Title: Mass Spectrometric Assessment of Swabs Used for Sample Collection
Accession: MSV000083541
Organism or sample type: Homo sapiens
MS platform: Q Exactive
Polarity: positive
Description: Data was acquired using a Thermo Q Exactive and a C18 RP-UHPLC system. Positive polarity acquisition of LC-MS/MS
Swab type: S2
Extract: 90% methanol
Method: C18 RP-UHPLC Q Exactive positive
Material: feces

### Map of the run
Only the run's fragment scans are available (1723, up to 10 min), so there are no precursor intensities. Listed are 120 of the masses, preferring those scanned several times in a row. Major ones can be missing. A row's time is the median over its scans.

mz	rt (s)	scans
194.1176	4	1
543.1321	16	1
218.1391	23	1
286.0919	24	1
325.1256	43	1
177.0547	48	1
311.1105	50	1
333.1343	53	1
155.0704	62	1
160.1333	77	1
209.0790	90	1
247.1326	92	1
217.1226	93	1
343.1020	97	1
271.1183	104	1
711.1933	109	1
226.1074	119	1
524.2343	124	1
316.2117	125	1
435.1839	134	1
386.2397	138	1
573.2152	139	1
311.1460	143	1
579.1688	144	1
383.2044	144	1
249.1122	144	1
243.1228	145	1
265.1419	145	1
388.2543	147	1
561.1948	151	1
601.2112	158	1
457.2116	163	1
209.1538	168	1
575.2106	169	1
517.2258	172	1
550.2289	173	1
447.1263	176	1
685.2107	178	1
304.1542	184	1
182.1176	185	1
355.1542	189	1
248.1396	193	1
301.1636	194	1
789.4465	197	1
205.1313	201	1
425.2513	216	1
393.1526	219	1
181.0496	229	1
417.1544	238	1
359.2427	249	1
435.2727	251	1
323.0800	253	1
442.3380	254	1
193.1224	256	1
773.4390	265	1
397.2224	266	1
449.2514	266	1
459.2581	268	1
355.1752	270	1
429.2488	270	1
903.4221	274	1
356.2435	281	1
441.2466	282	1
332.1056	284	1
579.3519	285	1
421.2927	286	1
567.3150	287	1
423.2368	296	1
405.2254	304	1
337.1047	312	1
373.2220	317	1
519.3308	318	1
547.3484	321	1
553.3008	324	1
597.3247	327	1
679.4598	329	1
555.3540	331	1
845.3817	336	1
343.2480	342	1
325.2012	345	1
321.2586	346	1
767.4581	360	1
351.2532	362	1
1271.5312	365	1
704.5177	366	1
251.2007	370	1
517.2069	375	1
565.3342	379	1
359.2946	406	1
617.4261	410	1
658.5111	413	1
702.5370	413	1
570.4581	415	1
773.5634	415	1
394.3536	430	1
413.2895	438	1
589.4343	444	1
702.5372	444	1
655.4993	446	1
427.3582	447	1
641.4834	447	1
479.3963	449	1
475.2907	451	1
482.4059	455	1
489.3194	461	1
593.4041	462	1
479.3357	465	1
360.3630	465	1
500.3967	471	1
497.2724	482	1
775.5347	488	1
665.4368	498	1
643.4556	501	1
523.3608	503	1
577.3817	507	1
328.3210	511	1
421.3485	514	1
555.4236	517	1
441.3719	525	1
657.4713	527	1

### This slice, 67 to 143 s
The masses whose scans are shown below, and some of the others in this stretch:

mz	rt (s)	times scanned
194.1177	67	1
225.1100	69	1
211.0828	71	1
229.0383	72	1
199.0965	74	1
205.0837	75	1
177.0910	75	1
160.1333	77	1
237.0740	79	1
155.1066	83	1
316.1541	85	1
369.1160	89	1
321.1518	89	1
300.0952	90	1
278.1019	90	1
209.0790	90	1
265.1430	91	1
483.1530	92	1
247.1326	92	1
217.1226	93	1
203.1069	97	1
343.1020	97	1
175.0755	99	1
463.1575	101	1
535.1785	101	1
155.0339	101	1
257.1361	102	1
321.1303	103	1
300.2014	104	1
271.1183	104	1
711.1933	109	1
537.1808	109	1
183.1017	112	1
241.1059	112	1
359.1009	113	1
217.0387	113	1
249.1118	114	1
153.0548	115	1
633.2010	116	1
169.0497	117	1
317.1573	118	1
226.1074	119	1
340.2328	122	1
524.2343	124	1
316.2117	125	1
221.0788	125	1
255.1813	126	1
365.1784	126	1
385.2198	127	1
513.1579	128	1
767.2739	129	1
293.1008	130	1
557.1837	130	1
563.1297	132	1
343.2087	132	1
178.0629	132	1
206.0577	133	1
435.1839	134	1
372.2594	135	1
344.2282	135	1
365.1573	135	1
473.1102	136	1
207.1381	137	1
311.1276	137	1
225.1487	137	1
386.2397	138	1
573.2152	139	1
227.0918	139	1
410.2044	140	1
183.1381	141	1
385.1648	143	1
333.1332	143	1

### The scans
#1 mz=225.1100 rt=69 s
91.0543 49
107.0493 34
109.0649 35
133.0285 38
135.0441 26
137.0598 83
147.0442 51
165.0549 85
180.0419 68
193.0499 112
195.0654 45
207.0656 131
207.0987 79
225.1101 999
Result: Best ion formula, uncertain: C10H18NaO4+. This spectrum alone may not be enough to confirm it.

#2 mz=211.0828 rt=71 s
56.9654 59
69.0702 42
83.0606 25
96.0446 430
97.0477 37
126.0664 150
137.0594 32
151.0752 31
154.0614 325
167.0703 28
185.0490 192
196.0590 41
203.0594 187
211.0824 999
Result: Likely formula C8H10N4O3 ([M+H]+, ion C8H11N4O3+). Likely class: Imidazopyrimidines.
Possible structures for C8H10N4O3 [M+H]+ (probability):
- 1,3,7-trimethyluric acid, Cn1c(=O)c2c(nc(O)n2C)n(C)c1=O: 14%
- 1,7,9-trimethyl-3H-purine-2,6,8-trione, Cn1c(=O)[nH]c2c(c1=O)n(C)c(=O)n2C: 8%
- 1,3,9-trimethyluric acid, Cn1c(=O)c2[nH]c(=O)n(C)c2n(C)c1=O: 6%
- other: 72%
Fragment ions:
- 69.0702 C5H9+ (C3H2N4O3 lost)
- 83.0606 C4H7N2+ (C4H4N2O3 lost)
- 96.0446 C5H6NO+ (C3H5N3O2 lost)
- 126.0664 C5H8N3O+ (C3H3NO2 lost)
- 154.0614 C6H8N3O2+ (C2H3NO lost)
- 211.0824 C8H11N4O3+ precursor

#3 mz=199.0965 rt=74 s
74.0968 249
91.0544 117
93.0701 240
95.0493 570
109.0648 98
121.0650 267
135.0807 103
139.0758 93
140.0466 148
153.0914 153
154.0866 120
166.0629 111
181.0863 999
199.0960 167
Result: Likely formula C10H14O4 ([M+H]+, ion C10H15O4+).
Fragment ions:
- 91.0544 C7H7+ (C3H8O4 lost)
- 93.0701 C7H9+ (C3H6O4 lost)
- 95.0493 C6H7O+ (C4H8O3 lost)
- 109.0648 C7H9O+ (C3H6O3 lost)
- 121.0650 C8H9O+ (C2H6O3 lost)
- 135.0807 C9H11O+ (CH2O2 + H2O lost)
- 139.0758 C8H11O2+ (C2H4O2 lost)
- 140.0466 C7H8O3+•
- 153.0914 C9H13O2+ (CH2O2 lost)
- 166.0629 C9H10O3+•
- 181.0863 C10H13O3+ (H2O lost)
- 199.0960 C10H15O4+ precursor

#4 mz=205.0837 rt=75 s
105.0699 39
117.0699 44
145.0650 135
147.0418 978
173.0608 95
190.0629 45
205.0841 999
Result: Composition C10H14NaO3+; not identified further.
Possible structures for C10H14O3 [M+Na]+ (probability):
- 2,2,6-trimethyl-7,7a-dihydro-3aH-1,3-benzodioxol-4-one, CC1=CC(=O)C2OC(C)(C)OC2C1: 8%
- 2,2-dimethyl-4,4a,8,8a-tetrahydro-1,3-benzodioxin-5-one, CC1(C)OCC2C(=O)C=CCC2O1: 5%
- 2,2,3a-trimethyl-4,7a-dihydro-1,3-benzodioxol-5-one, CC1(C)OC2C=CC(=O)CC2(C)O1: 4%
- 2,2,7a-trimethyl-3a,4-dihydro-1,3-benzodioxol-5-one, CC1(C)OC2CC(=O)C=CC2(C)O1: 4%
- other: 79%
Fragment ions:
- 105.0699 C8H9+ (C2H5NaO3 lost)
- 117.0699 C9H9+
- 145.0650 C10H9O+
- 147.0418 C7H8NaO2+ (C3H6O lost)
- 205.0841 C10H14NaO3+ precursor

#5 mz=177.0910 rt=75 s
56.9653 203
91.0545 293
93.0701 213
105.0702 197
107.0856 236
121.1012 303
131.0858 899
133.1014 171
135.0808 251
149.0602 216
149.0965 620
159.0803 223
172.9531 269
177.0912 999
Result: Composition C11H13O2+; not identified further.
Fragment ions:
- 91.0545 C7H7+ (C4H6O2 lost)
- 93.0701 C7H9+ (C4H4O2 lost)
- 105.0702 C8H9+ (C3H4O2 lost)
- 107.0856 C8H11+ (C3H2O2 lost)
- 121.1012 C9H13+ (C2O2 lost)
- 131.0858 C10H11+ (CH2O2 lost)
- 133.1014 C10H13+ (CO2 lost)
- 135.0808 C9H11O+ (C2H2O lost)
- 149.0602 C9H9O2+ (C2H4 lost)
- 149.0965 C10H13O+ (CO lost)
- 159.0803 C11H11O+ (H2O lost)
- 177.0912 C11H13O2+ precursor

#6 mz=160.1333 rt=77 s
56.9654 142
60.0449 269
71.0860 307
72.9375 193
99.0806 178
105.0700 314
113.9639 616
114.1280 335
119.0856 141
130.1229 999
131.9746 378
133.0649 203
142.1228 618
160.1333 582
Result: Composition C8H18NO2+; not identified further.
Fragment ions:
- 60.0449 C2H6NO+ (C6H12O lost)
- 71.0860 C5H11+ (C3H7NO2 lost)
- 99.0806 C6H11O+ (C2H7NO lost)
- 114.1280 C7H16N+ (CH2O2 lost)
- 130.1229 C7H16NO+ (CH2O lost)
- 142.1228 C8H16NO+ (H2O lost)
- 160.1333 C8H18NO2+ precursor

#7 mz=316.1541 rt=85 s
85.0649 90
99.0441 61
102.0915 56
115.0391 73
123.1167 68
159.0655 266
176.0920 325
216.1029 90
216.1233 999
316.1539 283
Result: Composition C18H22NO4+; not identified further.
Fragment ions:
- 85.0649 C5H9O+
- 99.0441 C5H7O2+
- 102.0915 C5H12NO+
- 115.0391 C5H7O3+
- 123.1167 C9H15+ (C9H7NO4 lost)
- 159.0655 C7H11O4+ (C11H11N lost)
- 176.0920 C7H14NO4+ (C11H8 lost)
- 216.1029 C13H14NO2+ (C5H8O2 lost)
- 216.1233 C10H18NO4+ (C8H4 lost)
- 316.1539 C18H22NO4+ precursor

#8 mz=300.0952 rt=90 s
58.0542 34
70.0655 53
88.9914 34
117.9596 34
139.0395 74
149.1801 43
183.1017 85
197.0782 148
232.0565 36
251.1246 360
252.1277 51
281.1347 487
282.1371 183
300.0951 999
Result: Small ions: 139.0395 C7H7O3+, 70.0655 C4H8N+.

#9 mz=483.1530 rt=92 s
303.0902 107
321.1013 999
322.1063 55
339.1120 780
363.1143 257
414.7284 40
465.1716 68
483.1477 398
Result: Candidate ion formulas, none certain: C26H24N2NaO6+, score 0.08. Losses from the precursor: C6H10O5 to 321.1013, C6H12O6 to 303.0902.

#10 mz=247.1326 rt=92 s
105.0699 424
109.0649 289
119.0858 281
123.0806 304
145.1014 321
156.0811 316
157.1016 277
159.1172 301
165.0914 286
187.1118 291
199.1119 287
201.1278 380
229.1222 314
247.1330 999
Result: Composition C15H19O3+; not identified further.
Fragment ions:
- 105.0699 C8H9+ (C7H10O3 lost)
- 109.0649 C7H9O+ (C8H10O2 lost)
- 119.0858 C9H11+ (C6H8O3 lost)
- 123.0806 C8H11O+ (C7H8O2 lost)
- 145.1014 C11H13+ (C4H6O3 lost)
- 157.1016 C12H13+ (C3H6O3 lost)
- 159.1172 C12H15+ (C3H4O3 lost)
- 165.0914 C10H13O2+ (C5H6O lost)
- 187.1118 C13H15O+ (C2H4O2 lost)
- 199.1119 C14H15O+ (CH4O2 lost)
- 201.1278 C14H17O+ (CH2O2 lost)
- 229.1222 C15H17O2+ (H2O lost)
- 247.1330 C15H19O3+ precursor

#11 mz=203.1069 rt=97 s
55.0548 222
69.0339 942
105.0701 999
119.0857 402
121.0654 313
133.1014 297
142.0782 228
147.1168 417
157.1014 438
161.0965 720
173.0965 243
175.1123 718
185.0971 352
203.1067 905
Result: Composition C13H15O2+; not identified further.
Fragment ions:
- 55.0548 C4H7+ (C9H8O2 lost)
- 69.0339 C4H5O+ (C9H10O lost)
- 105.0701 C8H9+ (C5H6O2 lost)
- 119.0857 C9H11+ (C4H4O2 lost)
- 121.0654 C8H9O+ (C5H6O lost)
- 133.1014 C10H13+ (C3H2O2 lost)
- 142.0782 C11H10+•
- 147.1168 C11H15+ (C2O2 lost)
- 157.1014 C12H13+ (CH2O2 lost)
- 161.0965 C11H13O+ (C2H2O lost)
- 173.0965 C12H13O+ (CH2O lost)
- 175.1123 C12H15O+ (CO lost)
- 185.0971 C13H13O+ (H2O lost)
- 203.1067 C13H15O2+ precursor

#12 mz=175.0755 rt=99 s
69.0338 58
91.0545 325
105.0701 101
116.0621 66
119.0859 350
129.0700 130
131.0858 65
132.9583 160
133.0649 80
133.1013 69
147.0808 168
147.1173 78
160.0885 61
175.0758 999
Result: Composition C11H11O2+; not identified further.
Fragment ions:
- 69.0338 C4H5O+ (C7H6O lost)
- 91.0545 C7H7+ (C4H4O2 lost)
- 105.0701 C8H9+ (C3H2O2 lost)
- 116.0621 C9H8+•
- 119.0859 C9H11+ (C2O2 lost)
- 129.0700 C10H9+ (CH2O2 lost)
- 131.0858 C10H11+ (CO2 lost)
- 133.0649 C9H9O+ (C2H2O lost)
- 147.0808 C10H11O+ (CO lost)
- 175.0758 C11H11O2+ precursor

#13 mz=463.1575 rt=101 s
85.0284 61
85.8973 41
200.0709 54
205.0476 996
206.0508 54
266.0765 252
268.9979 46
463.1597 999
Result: Likely formula C21H28O10 ([M+Na]+, ion C21H28NaO10+).
Possible structures for C21H28O10 [M+Na]+ (probability):
- COc1cc(C(O)C(CO)Oc2c(OC)cc(C(O)C(O)CO)cc2OC)ccc1O: 21%
- other: 79%
Fragment ions:
- 85.0284 C4H5O2+
- 205.0476 C9H10NaO4+
- 266.0765 C11H15NaO6+•
- 463.1597 C21H28NaO10+ precursor

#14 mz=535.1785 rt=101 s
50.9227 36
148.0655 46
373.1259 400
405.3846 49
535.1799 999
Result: Composition C24H32NaO12+; not identified further.
Fragment ions:
- 373.1259 C18H22NaO7+ (C6H10O5 lost)
- 535.1799 C24H32NaO12+ precursor

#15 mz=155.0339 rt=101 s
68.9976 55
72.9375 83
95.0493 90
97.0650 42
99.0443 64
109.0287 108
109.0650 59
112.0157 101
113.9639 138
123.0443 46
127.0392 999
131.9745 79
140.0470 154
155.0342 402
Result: Composition C7H7O4+; not identified further. May be an in-source fragment.
Fragment ions:
- 68.9976 C3HO2+ (C4H6O2 lost)
- 99.0443 C5H7O2+ (C2O2 lost)
- 109.0287 C6H5O2+ (CH2O2 lost)
- 112.0157 C5H4O3+•
- 127.0392 C6H7O3+ (CO lost)
- 155.0342 C7H7O4+ precursor

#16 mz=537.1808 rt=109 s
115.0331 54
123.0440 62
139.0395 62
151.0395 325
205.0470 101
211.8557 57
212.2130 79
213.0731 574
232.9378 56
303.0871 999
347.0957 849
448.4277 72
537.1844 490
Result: Small ions: 139.0395 C7H7O3+, 123.0440 C7H7O2+.

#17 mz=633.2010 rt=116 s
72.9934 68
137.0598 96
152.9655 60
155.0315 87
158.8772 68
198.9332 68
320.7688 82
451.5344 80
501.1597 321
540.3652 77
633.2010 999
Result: Best ion formula, uncertain: C25H38NaO17+.
Fragment ions:
- 137.0598 C8H9O2+
- 155.0315 C5H8NaO4+
- 501.1597 C20H30NaO13+ (C5H8O4 lost)
- 633.2010 C25H38NaO17+ precursor

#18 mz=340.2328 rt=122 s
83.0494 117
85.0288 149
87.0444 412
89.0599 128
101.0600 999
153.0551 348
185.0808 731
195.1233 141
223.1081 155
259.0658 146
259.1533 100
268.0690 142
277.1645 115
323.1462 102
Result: Best ion formula, uncertain: C15H34NO7+.
Fragment ions:
- 83.0494 C5H7O+
- 85.0288 C4H5O2+
- 87.0444 C4H7O2+
- 89.0599 C4H9O2+
- 101.0600 C5H9O2+
- 153.0551 C8H9O3+
- 185.0808 C9H13O4+
- 195.1233 C8H19O5+ (C7H15NO2 lost)
- 277.1645 C13H25O6+

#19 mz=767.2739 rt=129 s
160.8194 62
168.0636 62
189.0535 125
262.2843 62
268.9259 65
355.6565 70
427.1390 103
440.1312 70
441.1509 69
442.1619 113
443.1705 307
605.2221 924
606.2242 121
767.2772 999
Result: Likely formula C34H48O18 ([M+Na]+, ion C34H48NaO18+).
Possible structures for C34H48O18 [M+Na]+ (probability):
- COc1cc(CC2COC(O)C2Cc2cc(OC)c(OC3OC(CO)C(O)C(O)C3O)c(OC)c2)cc(OC)c1OC1OC(CO)C(O)C(O)C1O: 19%
- COc1cc(CC2COC(c3cc(OC)c(OC4OC(CO)C(O)C(O)C4O)c(OC)c3)C2CO)cc(OC)c1OC1OC(CO)C(O)C(O)C1O: 9%
- lyoniresinol 4,4'-bis-O-glucopyranoside, COc1cc(C2c3c(cc(OC)c(OC4OC(CO)C(O)C(O)C4O)c3OC)CC(CO)C2CO)cc(OC)c1OC1OC(CO)C(O)C(O)C1O: 6%
- COc1cc(C=CCO)cc(OC)c1OC(COC1OC(CO)C(O)C(O)C1O)Cc1cc(OC)c(OC2OC(CO)C(O)C(O)C2O)c(OC)c1: 5%
- other: 61%
Fragment ions:
- 189.0535 C9H10NaO3+
- 427.1390 C23H23O8+
- 443.1705 C24H27O8+
- 605.2221 C28H38NaO13+ (C6H10O5 lost)
- 767.2772 C34H48NaO18+ precursor

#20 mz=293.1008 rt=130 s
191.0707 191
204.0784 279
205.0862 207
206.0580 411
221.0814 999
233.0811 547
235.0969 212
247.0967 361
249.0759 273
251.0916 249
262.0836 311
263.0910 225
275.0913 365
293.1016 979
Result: Losses from the precursor: H2O to 275.0913, C2H2O to 251.0916, CH2O2 to 247.0967, C2H4O2 to 233.0811.

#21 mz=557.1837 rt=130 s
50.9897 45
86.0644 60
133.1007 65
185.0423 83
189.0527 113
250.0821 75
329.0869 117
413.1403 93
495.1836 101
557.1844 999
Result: Best ion formula, uncertain: C23H34NaO14+.
Fragment ions:
- 133.1007 C10H13+
- 185.0423 C6H10NaO5+
- 189.0527 C9H10NaO3+
- 250.0821 C11H15NaO5+•
- 329.0869 C14H17O9+
- 495.1836 C22H32NaO11+ (CH2O3 lost)
- 557.1844 C23H34NaO14+ precursor

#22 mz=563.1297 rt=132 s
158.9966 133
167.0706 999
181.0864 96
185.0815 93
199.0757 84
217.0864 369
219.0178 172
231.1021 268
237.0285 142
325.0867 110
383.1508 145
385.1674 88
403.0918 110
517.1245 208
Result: Losses from the precursor: CH2O2 to 517.1245.

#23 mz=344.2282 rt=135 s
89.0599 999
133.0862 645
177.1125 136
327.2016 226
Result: heptaethylene glycol, OCCOCCOCCOCCOCCOCCOCCO; C14H30O8, [M+NH4]+. No standard was run. Likely class: Organooxygen compounds.
Possible structures for C14H30O8 [M+NH4]+ (probability):
- heptaethylene glycol, OCCOCCOCCOCCOCCOCCOCCO: 96%
- other: 4%
Fragment ions:
- 89.0599 C4H9O2+ from *CCOCCO
- 133.0862 C6H13O3+ from *CCOCCOCCO
- 177.1125 C8H17O4+ from *CCOCCOCCOCCO
- 327.2016 C14H31O8+ (NH3 lost)

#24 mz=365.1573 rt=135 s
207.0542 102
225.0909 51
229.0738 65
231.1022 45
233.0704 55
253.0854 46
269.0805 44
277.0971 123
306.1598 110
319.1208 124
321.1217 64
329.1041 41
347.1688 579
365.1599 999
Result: Elutes with scan 23, and the two masses fit one molecule, C14H30O8, as [M+NH4]+ there and [M+K]+ here. So this ion is probably C14H30KO8+.

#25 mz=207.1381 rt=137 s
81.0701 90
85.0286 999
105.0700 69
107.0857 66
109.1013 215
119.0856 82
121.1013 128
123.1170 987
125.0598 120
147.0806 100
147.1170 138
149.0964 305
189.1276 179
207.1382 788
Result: Composition C13H19O2+; not identified further.
Fragment ions:
- 81.0701 C6H9+ (C7H10O2 lost)
- 85.0286 C4H5O2+ (C9H14 lost)
- 105.0700 C8H9+ (C5H10O2 lost)
- 107.0857 C8H11+ (C5H8O2 lost)
- 109.1013 C8H13+ (C5H6O2 lost)
- 119.0856 C9H11+ (C4H8O2 lost)
- 121.1013 C9H13+ (C4H6O2 lost)
- 123.1170 C9H15+ (C4H4O2 lost)
- 125.0598 C7H9O2+ (C6H10 lost)
- 147.0806 C10H11O+ (C3H8O lost)
- 147.1170 C11H15+ (C2H4O2 lost)
- 149.0964 C10H13O+ (C3H6O lost)
- 189.1276 C13H17O+ (H2O lost)
- 207.1382 C13H19O2+ precursor

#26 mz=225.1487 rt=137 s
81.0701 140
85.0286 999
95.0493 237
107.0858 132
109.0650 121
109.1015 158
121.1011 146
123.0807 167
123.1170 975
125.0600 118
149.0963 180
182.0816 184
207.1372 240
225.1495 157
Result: Composition C13H21O3+; not identified further.
Fragment ions:
- 81.0701 C6H9+ (C7H12O3 lost)
- 85.0286 C4H5O2+ (C9H16O lost)
- 95.0493 C6H7O+ (C7H14O2 lost)
- 107.0858 C8H11+ (C5H10O3 lost)
- 109.0650 C7H9O+ (C6H12O2 lost)
- 109.1015 C8H13+ (C5H8O3 lost)
- 121.1011 C9H13+ (C4H8O3 lost)
- 123.0807 C8H11O+ (C5H10O2 lost)
- 123.1170 C9H15+ (C4H6O3 lost)
- 125.0600 C7H9O2+ (C6H12O lost)
- 149.0963 C10H13O+ (C3H8O2 lost)
- 225.1495 C13H21O3+ precursor

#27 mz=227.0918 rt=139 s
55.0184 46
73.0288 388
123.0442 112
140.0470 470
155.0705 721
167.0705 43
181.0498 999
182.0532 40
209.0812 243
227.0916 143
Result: Composition C11H15O5+; not identified further.
Fragment ions:
- 55.0184 C3H3O+ (C8H12O4 lost)
- 73.0288 C3H5O2+ (C8H10O3 lost)
- 123.0442 C7H7O2+ (C4H8O3 lost)
- 140.0470 C7H8O3+•
- 155.0705 C8H11O3+ (C3H4O2 lost)
- 167.0705 C9H11O3+ (C2H4O2 lost)
- 181.0498 C9H9O4+ (C2H6O lost)
- 209.0812 C11H13O4+ (H2O lost)
- 227.0916 C11H15O5+ precursor

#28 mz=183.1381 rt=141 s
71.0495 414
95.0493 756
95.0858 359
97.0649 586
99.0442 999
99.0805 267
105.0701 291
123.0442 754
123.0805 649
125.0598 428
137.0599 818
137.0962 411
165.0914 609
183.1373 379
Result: Composition C11H19O2+; not identified further.
Fragment ions:
- 71.0495 C4H7O+ (C7H12O lost)
- 95.0493 C6H7O+ (C5H12O lost)
- 95.0858 C7H11+ (C4H8O2 lost)
- 97.0649 C6H9O+ (C5H10O lost)
- 99.0442 C5H7O2+ (C6H12 lost)
- 99.0805 C6H11O+ (C5H8O lost)
- 105.0701 C8H9+
- 123.0805 C8H11O+ (C3H8O lost)
- 125.0598 C7H9O2+ (C4H10 lost)
- 137.0962 C9H13O+ (C2H6O lost)
- 183.1373 C11H19O2+ precursor

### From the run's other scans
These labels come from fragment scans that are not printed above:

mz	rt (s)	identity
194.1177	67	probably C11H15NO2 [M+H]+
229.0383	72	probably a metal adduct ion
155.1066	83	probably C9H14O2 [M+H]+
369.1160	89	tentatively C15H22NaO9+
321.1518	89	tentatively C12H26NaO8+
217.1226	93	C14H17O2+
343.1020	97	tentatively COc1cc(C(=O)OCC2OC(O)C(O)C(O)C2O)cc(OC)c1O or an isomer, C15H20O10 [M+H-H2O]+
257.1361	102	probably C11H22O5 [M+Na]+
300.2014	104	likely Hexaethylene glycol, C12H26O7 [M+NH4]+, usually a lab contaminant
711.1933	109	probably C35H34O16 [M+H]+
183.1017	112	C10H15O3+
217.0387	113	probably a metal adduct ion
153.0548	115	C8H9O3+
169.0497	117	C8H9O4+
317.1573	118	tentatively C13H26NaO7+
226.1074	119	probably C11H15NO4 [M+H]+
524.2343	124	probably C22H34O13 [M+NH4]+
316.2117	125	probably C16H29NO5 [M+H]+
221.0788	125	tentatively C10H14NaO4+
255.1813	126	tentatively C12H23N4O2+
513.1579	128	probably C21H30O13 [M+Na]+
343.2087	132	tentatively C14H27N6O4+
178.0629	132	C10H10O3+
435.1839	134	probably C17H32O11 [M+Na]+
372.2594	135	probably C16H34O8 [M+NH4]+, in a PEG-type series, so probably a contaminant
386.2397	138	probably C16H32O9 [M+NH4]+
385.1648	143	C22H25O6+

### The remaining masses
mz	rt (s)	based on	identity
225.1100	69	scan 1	tentatively C10H18NaO4+
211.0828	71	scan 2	probably C8H10N4O3 [M+H]+
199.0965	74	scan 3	probably C10H14O4 [M+H]+
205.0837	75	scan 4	C10H14NaO3+
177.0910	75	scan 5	C11H13O2+
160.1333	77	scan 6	C8H18NO2+
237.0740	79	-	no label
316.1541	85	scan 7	C18H22NO4+
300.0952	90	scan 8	no label
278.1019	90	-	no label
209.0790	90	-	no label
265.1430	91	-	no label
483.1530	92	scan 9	no label
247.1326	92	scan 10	C15H19O3+
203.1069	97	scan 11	C13H15O2+
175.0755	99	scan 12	C11H11O2+
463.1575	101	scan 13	probably C21H28O10 [M+Na]+
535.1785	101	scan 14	C24H32NaO12+
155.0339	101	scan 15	C7H7O4+
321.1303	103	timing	probably [M+K]+ of the molecule that gives 300.2014 (likely Hexaethylene glycol), usually a lab contaminant
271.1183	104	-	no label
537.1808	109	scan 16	no label
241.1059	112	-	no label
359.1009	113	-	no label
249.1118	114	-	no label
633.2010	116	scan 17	tentatively C25H38NaO17+
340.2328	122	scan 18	tentatively C15H34NO7+
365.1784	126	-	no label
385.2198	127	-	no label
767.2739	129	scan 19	probably C34H48O18 [M+Na]+
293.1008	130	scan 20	no label
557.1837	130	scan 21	tentatively C23H34NaO14+
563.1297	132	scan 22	no label
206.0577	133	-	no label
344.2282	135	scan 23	heptaethylene glycol, C14H30O8 [M+NH4]+, usually a lab contaminant
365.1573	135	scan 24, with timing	probably [M+K]+ of the molecule that gives 344.2282 (heptaethylene glycol), usually a lab contaminant
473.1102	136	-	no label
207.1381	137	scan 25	C13H19O2+
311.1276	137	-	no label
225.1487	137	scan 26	C13H21O3+
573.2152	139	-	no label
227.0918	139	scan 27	C11H15O5+
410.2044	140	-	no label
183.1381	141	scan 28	C11H19O2+
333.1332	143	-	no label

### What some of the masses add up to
- At 104 s, 2 masses probably come from one molecule, likely Hexaethylene glycol (C12H26O7), usually a lab contaminant: 300.2014 [M+NH4]+ and 321.1303 [M+K]+.
- At 135 s, 2 masses probably come from one molecule, heptaethylene glycol (C14H30O8), usually a lab contaminant: 344.2282 [M+NH4]+ and 365.1573 [M+K]+.